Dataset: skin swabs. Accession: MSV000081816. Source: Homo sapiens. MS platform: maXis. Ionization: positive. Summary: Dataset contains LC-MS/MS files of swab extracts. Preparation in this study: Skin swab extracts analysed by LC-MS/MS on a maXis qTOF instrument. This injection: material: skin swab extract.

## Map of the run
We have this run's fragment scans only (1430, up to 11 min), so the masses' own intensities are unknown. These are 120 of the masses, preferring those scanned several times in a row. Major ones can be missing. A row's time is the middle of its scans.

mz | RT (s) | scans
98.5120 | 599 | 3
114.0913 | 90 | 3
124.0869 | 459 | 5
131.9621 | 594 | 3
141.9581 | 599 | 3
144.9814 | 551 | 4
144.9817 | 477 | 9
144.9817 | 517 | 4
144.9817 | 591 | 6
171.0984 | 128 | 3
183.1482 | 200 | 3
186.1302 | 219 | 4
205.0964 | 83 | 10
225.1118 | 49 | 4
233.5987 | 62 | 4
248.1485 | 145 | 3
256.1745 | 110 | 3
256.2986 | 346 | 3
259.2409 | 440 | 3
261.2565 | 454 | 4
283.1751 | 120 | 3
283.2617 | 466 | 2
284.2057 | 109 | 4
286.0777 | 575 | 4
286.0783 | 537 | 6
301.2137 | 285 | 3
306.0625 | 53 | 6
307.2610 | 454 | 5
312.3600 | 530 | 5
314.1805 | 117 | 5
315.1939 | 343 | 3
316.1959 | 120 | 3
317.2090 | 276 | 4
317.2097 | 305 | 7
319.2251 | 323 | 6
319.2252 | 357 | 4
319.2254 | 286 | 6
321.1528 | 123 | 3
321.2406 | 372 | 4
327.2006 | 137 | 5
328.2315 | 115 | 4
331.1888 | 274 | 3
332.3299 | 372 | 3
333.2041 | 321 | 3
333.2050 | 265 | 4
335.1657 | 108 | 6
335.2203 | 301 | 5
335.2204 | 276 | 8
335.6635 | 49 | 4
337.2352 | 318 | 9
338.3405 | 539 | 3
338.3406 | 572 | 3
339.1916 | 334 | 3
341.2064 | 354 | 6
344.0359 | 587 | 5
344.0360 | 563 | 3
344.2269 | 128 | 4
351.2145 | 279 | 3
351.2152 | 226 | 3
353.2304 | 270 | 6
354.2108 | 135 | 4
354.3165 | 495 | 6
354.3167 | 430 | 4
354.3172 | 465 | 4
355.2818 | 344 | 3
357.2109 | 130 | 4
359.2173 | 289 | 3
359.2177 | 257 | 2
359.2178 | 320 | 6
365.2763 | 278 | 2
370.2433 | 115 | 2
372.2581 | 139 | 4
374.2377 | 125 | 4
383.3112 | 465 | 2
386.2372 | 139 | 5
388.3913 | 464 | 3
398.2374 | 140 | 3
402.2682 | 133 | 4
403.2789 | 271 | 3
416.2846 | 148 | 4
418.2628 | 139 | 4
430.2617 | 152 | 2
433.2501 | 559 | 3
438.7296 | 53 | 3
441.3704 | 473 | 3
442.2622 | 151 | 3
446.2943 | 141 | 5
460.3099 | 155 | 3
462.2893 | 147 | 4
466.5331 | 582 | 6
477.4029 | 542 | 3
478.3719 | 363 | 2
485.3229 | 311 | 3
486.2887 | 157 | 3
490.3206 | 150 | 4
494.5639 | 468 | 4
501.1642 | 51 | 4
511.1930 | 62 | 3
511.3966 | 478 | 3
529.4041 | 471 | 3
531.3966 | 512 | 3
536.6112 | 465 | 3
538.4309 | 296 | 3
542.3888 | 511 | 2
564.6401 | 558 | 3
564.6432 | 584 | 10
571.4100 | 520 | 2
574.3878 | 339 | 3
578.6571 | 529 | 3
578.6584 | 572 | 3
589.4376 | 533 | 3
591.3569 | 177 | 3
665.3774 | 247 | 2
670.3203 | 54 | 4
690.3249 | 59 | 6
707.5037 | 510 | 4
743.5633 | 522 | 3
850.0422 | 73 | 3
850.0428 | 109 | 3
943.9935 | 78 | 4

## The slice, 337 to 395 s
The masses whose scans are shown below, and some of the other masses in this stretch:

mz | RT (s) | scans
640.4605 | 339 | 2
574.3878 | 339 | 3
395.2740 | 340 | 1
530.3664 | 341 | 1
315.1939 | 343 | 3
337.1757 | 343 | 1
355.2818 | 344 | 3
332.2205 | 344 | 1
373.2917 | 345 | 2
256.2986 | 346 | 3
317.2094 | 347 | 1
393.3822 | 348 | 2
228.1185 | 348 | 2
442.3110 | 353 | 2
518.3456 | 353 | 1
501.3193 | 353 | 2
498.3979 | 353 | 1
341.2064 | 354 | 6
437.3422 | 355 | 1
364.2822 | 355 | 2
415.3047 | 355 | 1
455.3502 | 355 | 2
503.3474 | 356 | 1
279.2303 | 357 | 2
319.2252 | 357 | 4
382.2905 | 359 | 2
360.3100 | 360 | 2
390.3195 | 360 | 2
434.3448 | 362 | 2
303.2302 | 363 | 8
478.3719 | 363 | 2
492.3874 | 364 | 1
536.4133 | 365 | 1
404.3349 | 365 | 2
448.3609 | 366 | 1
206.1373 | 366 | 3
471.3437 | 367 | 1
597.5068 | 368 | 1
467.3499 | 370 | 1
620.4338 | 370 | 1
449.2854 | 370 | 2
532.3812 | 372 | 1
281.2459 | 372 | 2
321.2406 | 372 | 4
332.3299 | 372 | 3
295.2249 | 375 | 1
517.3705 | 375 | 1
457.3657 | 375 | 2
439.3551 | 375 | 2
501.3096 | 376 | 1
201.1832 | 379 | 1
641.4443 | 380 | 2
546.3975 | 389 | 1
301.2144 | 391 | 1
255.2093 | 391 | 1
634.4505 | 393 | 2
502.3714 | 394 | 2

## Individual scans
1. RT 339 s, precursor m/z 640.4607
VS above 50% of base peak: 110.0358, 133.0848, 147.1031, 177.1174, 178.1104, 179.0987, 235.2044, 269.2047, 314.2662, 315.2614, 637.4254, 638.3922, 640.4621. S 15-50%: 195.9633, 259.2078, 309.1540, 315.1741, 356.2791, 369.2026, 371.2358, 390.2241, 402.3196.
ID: Best ion formula, uncertain: C32H66NO11+. The call may need more than this one scan.

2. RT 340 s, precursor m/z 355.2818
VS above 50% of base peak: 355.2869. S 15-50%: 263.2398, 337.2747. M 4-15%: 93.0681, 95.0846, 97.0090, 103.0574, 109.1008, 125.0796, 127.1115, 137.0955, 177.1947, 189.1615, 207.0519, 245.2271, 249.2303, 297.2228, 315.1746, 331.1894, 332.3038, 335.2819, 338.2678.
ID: A weak lead: MG 18:2, C21H38O4, [M+H]+.

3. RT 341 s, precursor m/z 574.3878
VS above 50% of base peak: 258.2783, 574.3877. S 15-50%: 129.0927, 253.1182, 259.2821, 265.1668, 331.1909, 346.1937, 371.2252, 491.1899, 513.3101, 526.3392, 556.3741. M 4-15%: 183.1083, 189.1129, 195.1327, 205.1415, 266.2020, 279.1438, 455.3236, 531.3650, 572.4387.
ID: Neutral losses: H2O to 556.3741. Low-mass fragments fit 129.0927 C7H13O2+.

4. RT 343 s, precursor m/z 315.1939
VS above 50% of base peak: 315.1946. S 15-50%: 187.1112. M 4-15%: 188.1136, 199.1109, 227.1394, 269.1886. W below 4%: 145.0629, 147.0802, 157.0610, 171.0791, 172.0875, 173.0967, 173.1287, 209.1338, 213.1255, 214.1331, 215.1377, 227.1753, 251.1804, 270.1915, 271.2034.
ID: C20H26O3, seen as [M+H]+. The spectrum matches 1,4a-dimethyl-9-oxo-7-propan-2-yl-3,4,10,10a-tetrahydro-2H-phenanthrene-1-carboxylic acid, CC(C)c1ccc2c(c1)C(=O)CC1C(C)(C(=O)O)CCCC21C (MSI level 2). Compound class: Lipids and lipid-like molecules / Prenol lipids.

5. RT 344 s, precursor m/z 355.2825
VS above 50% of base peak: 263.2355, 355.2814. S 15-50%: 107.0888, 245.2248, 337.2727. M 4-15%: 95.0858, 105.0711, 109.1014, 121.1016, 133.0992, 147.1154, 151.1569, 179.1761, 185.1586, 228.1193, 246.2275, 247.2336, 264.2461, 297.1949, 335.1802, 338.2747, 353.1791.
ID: Neutral losses: H2O to 337.2727. Probably MG 18:2, C21H38O4, as [M+H]+.

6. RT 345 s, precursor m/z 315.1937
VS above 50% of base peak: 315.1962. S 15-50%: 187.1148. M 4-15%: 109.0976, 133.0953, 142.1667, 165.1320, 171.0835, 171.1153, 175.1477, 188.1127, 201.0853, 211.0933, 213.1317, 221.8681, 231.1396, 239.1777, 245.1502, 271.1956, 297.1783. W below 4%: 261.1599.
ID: Best ion formula, uncertain: C20H27O3+. A better scan would help confirm this.

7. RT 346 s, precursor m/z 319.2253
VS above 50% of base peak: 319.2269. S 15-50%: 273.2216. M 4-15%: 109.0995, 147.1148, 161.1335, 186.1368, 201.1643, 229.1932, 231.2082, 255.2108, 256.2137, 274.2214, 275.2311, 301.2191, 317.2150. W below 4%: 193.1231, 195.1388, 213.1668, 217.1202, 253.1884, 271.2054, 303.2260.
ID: Neutral losses: CH2O2 to 273.2216, CH2O2 + H2O to 255.2108. Likely formula C20H30O3 ([M+H]+, ion C20H31O3+).
Possible structures for C20H30O3 [M+H]+ (probability): Isosteviol, CC12CCC3C(CCC4C(C)(C(=O)O)CCCC34C)(CC1=O)C2: 0.19; Steviol, C=C1CC23CCC4C(C)(C(=O)O)CCCC4(C)C2CCC1(O)C3: 0.04; none of these: 0.77

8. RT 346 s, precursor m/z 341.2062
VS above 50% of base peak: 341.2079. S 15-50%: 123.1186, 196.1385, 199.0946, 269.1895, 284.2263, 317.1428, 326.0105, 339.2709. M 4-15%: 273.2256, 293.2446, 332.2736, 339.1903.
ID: Elutes with scan 7, and together they fit one molecule, C20H30O3, as [M+H]+ there and [M+Na]+ here. The ion is then C20H30NaO3+.

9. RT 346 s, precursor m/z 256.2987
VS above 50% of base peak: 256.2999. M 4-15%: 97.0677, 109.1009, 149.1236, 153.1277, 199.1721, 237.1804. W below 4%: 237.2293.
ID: Best ion formula, uncertain: C17H38N+. A better scan would help confirm this.

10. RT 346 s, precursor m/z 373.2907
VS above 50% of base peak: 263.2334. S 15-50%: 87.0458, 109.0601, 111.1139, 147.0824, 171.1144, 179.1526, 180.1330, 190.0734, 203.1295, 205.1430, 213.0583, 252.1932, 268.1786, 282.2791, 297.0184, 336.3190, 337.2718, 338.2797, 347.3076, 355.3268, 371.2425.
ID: Neutral losses: 2 H2O to 337.2718. Best ion formula, uncertain: C21H41O5+. A better scan would help confirm this. Some main peaks are unassigned, so the spectrum may be mixed.

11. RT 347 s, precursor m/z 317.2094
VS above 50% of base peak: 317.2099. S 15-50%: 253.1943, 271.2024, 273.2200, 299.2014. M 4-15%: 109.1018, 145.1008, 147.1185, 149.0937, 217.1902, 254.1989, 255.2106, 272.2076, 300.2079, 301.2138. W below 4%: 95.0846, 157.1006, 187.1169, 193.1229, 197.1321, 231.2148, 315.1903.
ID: Neutral losses: H2O to 299.2014, CO2 to 273.2200, CH2O2 to 271.2024, CH2O2 + H2O to 253.1943. Likely formula C20H28O3 ([M+H]+, ion C20H29O3+).

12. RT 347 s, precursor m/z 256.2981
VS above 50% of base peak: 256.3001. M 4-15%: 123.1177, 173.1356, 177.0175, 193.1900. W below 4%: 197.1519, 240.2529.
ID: Best ion formula, uncertain: C17H38N+. A better scan would help confirm this.

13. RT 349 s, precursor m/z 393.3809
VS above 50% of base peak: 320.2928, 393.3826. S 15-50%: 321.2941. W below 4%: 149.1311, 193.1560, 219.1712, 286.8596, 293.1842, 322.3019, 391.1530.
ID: Ranked ion formulas (unconfirmed): C25H49N2O+ 0.12.

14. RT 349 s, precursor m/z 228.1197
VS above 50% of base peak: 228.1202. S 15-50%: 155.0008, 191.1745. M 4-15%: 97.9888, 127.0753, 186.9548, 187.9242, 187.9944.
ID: The ion is C9H19NNaO4+. Another ion of the same compound would help confirm this.

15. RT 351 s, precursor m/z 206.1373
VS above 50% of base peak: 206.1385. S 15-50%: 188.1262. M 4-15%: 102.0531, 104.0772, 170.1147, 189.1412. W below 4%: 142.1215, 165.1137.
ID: Likely formula C9H19NO4 ([M+H]+, ion C9H20NO4+).
Possible structures for C9H19NO4 [M+H]+ (probability): Dexpanthenol, CC(C)(CO)C(O)C(=O)NCCCO: 0.17; CC(NCCCCCC(=O)O)C(O)O: 0.12; none of these: 0.71

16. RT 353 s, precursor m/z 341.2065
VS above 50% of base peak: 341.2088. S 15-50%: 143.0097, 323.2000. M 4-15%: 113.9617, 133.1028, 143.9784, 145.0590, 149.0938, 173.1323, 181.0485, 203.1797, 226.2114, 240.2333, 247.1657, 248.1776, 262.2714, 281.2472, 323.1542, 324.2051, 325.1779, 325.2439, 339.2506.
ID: Comes out with scan 7, and together they fit one molecule, C20H30O3, as [M+H]+ there and [M+Na]+ here. So this ion is probably C20H30NaO3+.

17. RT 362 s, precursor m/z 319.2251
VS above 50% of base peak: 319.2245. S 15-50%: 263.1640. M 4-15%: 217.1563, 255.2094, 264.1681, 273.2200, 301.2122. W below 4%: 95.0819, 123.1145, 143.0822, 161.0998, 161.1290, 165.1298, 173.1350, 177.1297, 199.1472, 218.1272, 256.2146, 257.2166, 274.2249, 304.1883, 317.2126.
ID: Likely formula C20H30O3 ([M+H]+, ion C20H31O3+). Likely class: Prenol lipids.

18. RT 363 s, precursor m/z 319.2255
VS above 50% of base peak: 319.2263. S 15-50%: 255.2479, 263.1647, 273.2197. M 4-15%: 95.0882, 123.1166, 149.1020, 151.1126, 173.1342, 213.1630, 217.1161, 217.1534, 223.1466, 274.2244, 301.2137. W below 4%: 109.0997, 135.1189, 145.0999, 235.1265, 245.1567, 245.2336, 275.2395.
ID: The ion is C20H31O3+.
Possible structures for C20H30O3 [M+H]+ (probability): Isosteviol, CC12CCC3C(CCC4C(C)(C(=O)O)CCCC34C)(CC1=O)C2: 0.10; none of these: 0.90

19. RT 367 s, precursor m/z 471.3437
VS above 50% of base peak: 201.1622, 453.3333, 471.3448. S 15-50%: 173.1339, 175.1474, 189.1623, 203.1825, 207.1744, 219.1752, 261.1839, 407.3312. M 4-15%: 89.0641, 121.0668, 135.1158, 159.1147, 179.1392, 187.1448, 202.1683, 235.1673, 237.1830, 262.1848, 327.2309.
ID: The ion is C30H47O4+. Likely class: Prenol lipids.
Possible structures (probability): euscaphic acid, CC1CCC2(C(=O)O)CCC3(C)C(=CCC4C5(C)CC(O)C(O)C(C)(C)C5CCC43C)C2C1(C)O as [M+H-H2O]+: 0.22; Gypsogenin, CC1(C)CCC2(C(=O)O)CCC3(C)C(=CCC4C5(C)CCC(O)C(C)(C=O)C5CCC43C)C2C1 as [M+H]+: 0.06; none of these: 0.72

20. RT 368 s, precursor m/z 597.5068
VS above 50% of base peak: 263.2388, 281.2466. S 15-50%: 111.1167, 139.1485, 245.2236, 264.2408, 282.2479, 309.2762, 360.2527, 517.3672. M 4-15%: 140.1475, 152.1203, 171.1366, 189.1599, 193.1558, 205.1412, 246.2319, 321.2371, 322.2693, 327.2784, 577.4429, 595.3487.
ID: Best ion formula, uncertain: C36H69O6+.

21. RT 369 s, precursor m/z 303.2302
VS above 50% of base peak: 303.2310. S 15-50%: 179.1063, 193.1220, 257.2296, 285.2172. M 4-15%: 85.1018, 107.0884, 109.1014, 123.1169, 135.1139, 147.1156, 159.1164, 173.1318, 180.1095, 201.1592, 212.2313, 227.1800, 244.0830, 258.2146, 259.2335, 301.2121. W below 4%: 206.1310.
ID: The ion is C20H31O2+.

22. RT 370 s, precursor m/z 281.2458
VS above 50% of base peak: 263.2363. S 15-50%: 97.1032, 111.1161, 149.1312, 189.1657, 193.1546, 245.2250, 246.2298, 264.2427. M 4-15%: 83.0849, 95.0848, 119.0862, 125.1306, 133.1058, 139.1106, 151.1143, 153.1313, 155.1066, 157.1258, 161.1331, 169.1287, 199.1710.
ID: The ion is C18H33O2+. Likely class: Fatty Acyls.

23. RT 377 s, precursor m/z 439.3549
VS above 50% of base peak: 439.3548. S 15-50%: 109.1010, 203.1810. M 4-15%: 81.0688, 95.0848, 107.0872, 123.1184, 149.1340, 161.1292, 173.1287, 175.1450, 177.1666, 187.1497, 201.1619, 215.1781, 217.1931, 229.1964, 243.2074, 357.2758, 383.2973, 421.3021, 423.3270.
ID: The ion is C30H47O2+.

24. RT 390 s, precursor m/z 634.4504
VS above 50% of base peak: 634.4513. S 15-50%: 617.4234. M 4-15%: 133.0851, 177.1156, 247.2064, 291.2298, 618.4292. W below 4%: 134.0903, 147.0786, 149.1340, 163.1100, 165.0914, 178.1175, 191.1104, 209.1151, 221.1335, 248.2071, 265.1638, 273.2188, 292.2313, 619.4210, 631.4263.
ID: The ion is C33H64NO10+. Likely class: Phenol ethers.

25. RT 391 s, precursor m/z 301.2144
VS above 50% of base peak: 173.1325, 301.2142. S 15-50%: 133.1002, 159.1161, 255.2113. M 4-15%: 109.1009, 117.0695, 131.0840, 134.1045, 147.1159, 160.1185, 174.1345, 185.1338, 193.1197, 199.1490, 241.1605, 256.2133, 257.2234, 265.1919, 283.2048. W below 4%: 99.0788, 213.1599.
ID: The ion is C20H29O2+. Likely class: Prenol lipids.

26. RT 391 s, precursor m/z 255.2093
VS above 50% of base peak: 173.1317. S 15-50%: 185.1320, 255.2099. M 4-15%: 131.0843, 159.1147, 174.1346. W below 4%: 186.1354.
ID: The ion is C19H27+.

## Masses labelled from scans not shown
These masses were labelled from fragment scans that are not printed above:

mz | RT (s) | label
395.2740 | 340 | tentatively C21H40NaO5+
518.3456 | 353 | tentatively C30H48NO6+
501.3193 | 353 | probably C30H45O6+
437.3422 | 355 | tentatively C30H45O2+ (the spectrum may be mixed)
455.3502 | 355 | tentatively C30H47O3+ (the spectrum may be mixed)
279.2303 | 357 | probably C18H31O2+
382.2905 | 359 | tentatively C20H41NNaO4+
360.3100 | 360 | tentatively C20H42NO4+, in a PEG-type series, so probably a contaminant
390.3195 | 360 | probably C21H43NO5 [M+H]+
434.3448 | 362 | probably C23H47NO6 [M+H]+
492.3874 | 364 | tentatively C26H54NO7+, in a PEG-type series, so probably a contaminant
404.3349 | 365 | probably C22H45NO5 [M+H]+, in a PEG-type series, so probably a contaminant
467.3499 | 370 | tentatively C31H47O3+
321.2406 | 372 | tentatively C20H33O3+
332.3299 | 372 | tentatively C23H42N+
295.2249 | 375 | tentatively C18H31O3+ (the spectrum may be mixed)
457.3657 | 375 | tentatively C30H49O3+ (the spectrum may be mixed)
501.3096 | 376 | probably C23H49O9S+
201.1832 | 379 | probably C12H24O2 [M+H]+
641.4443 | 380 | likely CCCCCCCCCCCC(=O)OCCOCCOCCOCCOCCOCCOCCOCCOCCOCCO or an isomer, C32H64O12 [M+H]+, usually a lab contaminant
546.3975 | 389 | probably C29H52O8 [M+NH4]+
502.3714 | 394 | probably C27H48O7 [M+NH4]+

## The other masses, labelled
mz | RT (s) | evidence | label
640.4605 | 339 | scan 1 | tentatively C32H66NO11+
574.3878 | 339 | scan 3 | unlabelled
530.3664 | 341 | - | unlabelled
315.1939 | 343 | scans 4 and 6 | putatively 1,4a-dimethyl-9-oxo-7-propan-2-yl-3,4,10,10a-tetrahydro-2H-phenanthrene-1-carboxylic acid, C20H26O3 [M+H]+
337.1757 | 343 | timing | probably [M+Na]+ of the molecule that gives 315.1939 (C20H26O3)
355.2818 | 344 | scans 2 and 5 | likely MG 18:2, C21H38O4 [M+H]+
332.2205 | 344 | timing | probably [M+NH4]+ of the molecule that gives 315.1939 (C20H26O3)
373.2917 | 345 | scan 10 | tentatively C21H41O5+ (the spectrum may be mixed)
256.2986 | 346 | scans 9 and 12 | tentatively C17H38N+
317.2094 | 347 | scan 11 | probably C20H28O3 [M+H]+
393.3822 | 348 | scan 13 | unlabelled
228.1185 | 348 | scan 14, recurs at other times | probably C9H19NNaO4+ (perhaps background, or a peak's tail)
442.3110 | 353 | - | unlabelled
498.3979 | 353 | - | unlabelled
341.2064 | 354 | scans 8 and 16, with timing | probably [M+Na]+ of the molecule that gives 319.2252 (C20H30O3)
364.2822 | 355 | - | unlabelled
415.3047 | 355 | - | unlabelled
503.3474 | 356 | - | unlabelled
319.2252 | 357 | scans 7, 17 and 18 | probably C20H30O3 [M+H]+
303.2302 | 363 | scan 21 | C20H31O2+
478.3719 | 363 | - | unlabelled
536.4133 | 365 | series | probably an ethoxylated polymer, in a series with steps of C2H4O
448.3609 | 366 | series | probably an ethoxylated polymer, in a series with steps of C2H4O
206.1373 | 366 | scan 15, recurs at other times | probably C9H19NO4 [M+H]+ (perhaps background, or a peak's tail)
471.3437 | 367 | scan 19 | C30H47O4+
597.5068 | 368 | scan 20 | tentatively C36H69O6+
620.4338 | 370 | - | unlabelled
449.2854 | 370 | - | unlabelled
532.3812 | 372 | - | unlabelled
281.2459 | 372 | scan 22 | C18H33O2+
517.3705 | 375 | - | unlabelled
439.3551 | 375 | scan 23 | C30H47O2+
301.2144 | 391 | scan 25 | C20H29O2+
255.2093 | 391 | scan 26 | C19H27+
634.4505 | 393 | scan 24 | C33H64NO10+

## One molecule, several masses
- At 343 s, 3 masses probably come from one molecule, putatively 1,4a-dimethyl-9-oxo-7-propan-2-yl-3,4,10,10a-tetrahydro-2H-phenanthrene-1-carboxylic acid (C20H26O3): 315.1939 [M+H]+, 337.1757 [M+Na]+ and 332.2205 [M+NH4]+.
- At 357 s, 2 masses probably come from one molecule, C20H30O3: 319.2252 [M+H]+ and 341.2064 [M+Na]+.